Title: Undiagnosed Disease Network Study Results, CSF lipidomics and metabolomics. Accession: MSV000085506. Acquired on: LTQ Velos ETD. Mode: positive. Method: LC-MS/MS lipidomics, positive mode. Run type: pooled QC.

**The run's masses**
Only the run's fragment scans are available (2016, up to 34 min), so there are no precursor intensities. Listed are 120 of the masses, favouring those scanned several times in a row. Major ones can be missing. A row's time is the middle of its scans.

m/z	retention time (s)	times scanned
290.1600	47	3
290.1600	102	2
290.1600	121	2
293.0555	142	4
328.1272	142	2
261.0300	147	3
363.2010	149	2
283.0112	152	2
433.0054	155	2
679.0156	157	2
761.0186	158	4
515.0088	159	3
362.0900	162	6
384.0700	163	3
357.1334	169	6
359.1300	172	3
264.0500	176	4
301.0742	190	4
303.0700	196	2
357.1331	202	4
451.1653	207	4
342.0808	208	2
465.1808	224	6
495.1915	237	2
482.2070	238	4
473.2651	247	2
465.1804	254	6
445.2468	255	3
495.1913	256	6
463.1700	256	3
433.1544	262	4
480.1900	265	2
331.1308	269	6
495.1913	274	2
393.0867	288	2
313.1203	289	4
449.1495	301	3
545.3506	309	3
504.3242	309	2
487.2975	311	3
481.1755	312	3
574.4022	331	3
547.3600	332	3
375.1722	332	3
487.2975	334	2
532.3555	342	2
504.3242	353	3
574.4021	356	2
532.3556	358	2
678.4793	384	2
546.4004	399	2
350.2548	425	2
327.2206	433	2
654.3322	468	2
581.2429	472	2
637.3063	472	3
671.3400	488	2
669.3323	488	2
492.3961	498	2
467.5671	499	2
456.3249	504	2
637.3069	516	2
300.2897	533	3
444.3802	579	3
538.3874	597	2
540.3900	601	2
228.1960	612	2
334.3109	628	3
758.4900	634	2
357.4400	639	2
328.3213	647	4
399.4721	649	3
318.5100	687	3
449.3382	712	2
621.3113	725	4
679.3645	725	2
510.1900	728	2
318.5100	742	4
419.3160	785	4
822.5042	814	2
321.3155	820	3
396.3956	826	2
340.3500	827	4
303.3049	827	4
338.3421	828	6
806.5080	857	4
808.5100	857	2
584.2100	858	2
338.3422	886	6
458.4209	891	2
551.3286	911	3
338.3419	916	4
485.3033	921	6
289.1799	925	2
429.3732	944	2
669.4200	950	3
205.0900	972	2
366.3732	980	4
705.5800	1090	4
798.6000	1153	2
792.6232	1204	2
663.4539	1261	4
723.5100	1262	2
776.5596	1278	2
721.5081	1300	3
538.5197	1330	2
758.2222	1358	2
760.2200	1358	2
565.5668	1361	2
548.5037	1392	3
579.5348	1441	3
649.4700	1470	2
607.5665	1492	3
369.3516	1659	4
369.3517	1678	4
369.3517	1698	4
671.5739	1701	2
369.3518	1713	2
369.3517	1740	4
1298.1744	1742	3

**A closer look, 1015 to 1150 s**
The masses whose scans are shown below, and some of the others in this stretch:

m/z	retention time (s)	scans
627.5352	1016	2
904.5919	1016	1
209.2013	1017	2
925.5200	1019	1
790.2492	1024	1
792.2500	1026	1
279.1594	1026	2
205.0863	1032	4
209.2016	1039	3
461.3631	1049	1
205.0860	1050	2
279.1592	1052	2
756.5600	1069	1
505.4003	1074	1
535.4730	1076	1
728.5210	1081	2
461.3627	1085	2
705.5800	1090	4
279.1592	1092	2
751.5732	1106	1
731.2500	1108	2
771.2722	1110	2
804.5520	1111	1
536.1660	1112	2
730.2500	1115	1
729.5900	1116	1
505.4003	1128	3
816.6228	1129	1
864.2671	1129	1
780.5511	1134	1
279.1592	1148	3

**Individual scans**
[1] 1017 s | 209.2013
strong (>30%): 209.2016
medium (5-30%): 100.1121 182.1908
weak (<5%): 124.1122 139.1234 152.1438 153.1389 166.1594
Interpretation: C13H25N2+; most likely C13H24N2 as [M+H]+. No structure assigned.
Peak assignments: 100.1121: C6H14N+; 124.1122: C8H14N+ loss of C5H11N; 139.1234: C8H15N2+ loss of C5H10; 152.1438: C10H18N+ loss of C3H7N; 153.1389: C9H17N2+ loss of C4H8; 166.1594: C11H20N+ loss of C2H5N; 182.1908: C12H24N+ loss of HCN; 209.2016: C13H25N2+ precursor

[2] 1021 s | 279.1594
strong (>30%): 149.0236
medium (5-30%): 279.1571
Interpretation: C16H23O4+; most likely C16H22O4 as [M+H]+. No structure assigned. Class: Benzene and substituted derivatives.
Peak assignments: 149.0236: C8H5O3+; 279.1571: C16H23O4+ precursor

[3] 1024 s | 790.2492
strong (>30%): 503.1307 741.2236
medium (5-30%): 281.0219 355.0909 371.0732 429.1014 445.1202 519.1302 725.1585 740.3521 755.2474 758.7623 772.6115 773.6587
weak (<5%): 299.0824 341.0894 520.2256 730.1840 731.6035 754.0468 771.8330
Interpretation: Reads as siloxane background ion. A better scan would help confirm this.

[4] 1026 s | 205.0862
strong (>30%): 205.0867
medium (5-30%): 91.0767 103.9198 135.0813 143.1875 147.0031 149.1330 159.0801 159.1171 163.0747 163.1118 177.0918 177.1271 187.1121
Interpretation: Ion formula probably C12H13O3+. A better scan would help confirm this.

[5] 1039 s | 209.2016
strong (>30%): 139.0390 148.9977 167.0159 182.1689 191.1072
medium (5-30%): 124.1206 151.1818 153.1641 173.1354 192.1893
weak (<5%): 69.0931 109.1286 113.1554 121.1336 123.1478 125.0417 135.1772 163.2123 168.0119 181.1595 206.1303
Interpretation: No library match. No confident formula. By mass alone: 153.1641 C11H21+.

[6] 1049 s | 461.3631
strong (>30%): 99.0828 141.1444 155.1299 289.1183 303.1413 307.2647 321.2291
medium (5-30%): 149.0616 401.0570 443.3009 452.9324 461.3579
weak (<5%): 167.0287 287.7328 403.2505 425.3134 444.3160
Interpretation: Ion formula C29H49O4+; adduct and structure open. A better scan would help confirm this. Some main peaks are unassigned, so the spectrum may be mixed.

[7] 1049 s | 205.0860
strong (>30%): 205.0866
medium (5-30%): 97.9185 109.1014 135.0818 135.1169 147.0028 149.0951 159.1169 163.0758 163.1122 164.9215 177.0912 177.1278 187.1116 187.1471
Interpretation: Ion formula probably C12H13O3+. A better scan would help confirm this.

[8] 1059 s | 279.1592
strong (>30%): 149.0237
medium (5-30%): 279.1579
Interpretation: C16H23O4+; most likely C16H22O4 as [M+H]+. No structure assigned. Class: Benzene and substituted derivatives.
Structure candidates for C16H22O4 [M+H]+, most likely first: 34% Dibutyl phthalate, CCCCOC(=O)c1ccccc1C(=O)OCCCC; 7% Diisobutyl phthalate, CC(C)COC(=O)c1ccccc1C(=O)OCC(C)C; 6% Octyl hydrogen phthalate, CCCCCCCCOC(=O)c1ccccc1C(=O)O; 53% other
Peak assignments: 149.0237: C8H5O3+; 279.1579: C16H23O4+ precursor

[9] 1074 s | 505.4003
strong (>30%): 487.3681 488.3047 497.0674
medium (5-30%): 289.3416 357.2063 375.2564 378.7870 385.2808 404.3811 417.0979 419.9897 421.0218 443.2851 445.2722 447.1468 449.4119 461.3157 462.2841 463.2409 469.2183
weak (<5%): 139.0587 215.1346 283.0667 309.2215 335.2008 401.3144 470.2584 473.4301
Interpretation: Ion formula probably C30H53N2O4+. A better scan would help confirm this. Some main peaks are unassigned, so the spectrum may be mixed.

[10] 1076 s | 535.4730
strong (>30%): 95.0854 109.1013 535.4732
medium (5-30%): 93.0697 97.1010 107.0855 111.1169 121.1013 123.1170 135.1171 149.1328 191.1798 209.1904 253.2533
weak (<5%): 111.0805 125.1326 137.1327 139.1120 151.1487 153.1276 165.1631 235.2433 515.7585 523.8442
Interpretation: Ion formula C34H63O4+; adduct and structure open.
Peak assignments: 93.0697: C7H9+; 95.0854: C7H11+; 97.1010: C7H13+; 107.0855: C8H11+; 109.1013: C8H13+; 111.0805: C7H11O+; 111.1169: C8H15+; 121.1013: C9H13+; 123.1170: C9H15+; 125.1326: C9H17+; 135.1171: C10H15+; 137.1327: C10H17+; 139.1120: C9H15O+; 149.1328: C11H17+; 191.1798: C14H23+; 209.1904: C14H25O+; 235.2433: C17H31+; 253.2533: C17H33O+; 535.4732: C34H63O4+ precursor

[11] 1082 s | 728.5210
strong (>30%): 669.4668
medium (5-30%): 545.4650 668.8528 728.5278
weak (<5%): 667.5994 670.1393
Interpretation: Ion formula C38H76NNaO8P+; adduct and structure open. A better scan would help confirm this.

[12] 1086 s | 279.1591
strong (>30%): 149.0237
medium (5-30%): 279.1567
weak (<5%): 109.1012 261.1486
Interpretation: C16H23O4+; most likely C16H22O4 as [M+H]+. No structure assigned.
Peak assignments: 149.0237: C8H5O3+; 279.1567: C16H23O4+ precursor

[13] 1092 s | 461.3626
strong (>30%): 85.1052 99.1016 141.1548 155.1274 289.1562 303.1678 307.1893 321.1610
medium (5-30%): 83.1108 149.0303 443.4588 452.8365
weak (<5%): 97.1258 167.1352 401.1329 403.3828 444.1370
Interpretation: Ion formula C29H49O4+; adduct and structure open. A better scan would help confirm this. Some main peaks are unassigned, so the spectrum may be mixed.

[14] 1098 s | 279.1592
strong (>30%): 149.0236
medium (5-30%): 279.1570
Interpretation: C16H23O4+; most likely C16H22O4 as [M+H]+. No structure assigned.
Peak assignments: 149.0236: C8H5O3+; 279.1570: C16H23O4+ precursor

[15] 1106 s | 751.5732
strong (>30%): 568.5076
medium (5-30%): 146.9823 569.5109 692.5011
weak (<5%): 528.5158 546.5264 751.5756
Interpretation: [M+Na]+ of SM 36:2;O2, C41H81N2O6P.
Peak assignments: 146.9823: C2H5NaO4P+; 692.5011: C38H72NNaO6P+ loss of C3H9N; 751.5756: C41H81N2NaO6P+ precursor

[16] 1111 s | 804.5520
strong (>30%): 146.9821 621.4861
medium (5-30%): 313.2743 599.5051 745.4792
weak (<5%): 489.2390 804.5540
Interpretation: C44H80NNaO8P+; most likely C44H80NO8P as [M+Na]+. No structure assigned.
Peak assignments: 146.9821: C2H5NaO4P+; 313.2743: C19H37O3+; 489.2390: C25H39NaO6P+; 599.5051: C39H67O4+; 745.4792: C41H71NaO8P+ loss of C3H9N; 804.5540: C44H80NNaO8P+ precursor

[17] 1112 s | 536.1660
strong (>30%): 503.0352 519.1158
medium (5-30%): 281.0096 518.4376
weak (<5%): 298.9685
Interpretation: Reads as siloxane background ion. A better scan would help confirm this.

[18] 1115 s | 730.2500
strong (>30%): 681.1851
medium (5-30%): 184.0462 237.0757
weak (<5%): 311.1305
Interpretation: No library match. Formula candidates: C39H40NO13+ 0.44.

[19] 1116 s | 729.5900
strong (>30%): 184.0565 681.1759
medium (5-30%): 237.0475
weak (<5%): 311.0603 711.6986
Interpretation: Ion formula probably C41H82N2O6P+. A better scan would help confirm this. Some main peaks are unassigned, so the spectrum may be mixed.

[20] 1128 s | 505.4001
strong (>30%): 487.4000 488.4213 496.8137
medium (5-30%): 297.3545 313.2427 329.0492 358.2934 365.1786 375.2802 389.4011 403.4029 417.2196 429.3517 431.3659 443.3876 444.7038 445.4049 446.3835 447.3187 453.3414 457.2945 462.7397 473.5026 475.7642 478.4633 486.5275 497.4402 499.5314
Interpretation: Ion formula probably C30H53N2O4+. A better scan would help confirm this.

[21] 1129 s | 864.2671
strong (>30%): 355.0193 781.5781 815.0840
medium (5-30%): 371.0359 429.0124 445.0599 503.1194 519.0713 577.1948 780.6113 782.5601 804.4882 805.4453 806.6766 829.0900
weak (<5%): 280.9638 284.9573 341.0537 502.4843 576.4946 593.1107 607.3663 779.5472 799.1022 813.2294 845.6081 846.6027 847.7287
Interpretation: Reads as siloxane background ion. A better scan would help confirm this.

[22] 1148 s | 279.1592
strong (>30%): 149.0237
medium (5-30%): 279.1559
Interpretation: C16H23O4+; most likely C16H22O4 as [M+H]+. No structure assigned.
Peak assignments: 149.0237: C8H5O3+

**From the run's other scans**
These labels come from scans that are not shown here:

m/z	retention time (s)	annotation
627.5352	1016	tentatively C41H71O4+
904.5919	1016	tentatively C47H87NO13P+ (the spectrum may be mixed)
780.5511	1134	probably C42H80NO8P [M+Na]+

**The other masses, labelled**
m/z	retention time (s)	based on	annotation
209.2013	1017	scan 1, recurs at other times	probably C13H24N2 [M+H]+ (perhaps background, or a peak's tail)
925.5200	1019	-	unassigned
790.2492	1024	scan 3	probably a siloxane background ion
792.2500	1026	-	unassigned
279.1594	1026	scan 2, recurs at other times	probably C16H22O4 [M+H]+ (perhaps background, or a peak's tail)
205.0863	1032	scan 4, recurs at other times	tentatively C12H13O3+ (perhaps background, or a peak's tail)
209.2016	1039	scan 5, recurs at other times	unassigned (perhaps background, or a peak's tail)
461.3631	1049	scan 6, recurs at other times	probably C29H49O4+ (the spectrum may be mixed) (perhaps background, or a peak's tail)
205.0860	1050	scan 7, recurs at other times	tentatively C12H13O3+ (perhaps background, or a peak's tail)
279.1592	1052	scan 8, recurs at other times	probably C16H22O4 [M+H]+ (perhaps background, or a peak's tail)
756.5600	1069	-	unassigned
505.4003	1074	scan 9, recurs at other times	tentatively C30H53N2O4+ (the spectrum may be mixed) (perhaps background, or a peak's tail)
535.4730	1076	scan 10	C34H63O4+
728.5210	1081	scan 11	probably C38H76NNaO8P+
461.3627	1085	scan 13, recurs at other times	probably C29H49O4+ (the spectrum may be mixed) (perhaps background, or a peak's tail)
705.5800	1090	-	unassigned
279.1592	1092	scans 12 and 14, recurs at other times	probably C16H22O4 [M+H]+ (perhaps background, or a peak's tail)
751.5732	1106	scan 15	SM 36:2;O2, C41H81N2O6P [M+Na]+
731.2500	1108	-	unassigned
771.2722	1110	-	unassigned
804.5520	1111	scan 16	probably C44H80NO8P [M+Na]+
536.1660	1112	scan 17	probably a siloxane background ion
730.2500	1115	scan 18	unassigned
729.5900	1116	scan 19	tentatively C41H82N2O6P+ (the spectrum may be mixed)
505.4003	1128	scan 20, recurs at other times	tentatively C30H53N2O4+ (perhaps background, or a peak's tail)
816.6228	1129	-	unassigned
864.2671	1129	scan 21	probably a siloxane background ion
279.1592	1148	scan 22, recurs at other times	probably C16H22O4 [M+H]+ (perhaps background, or a peak's tail)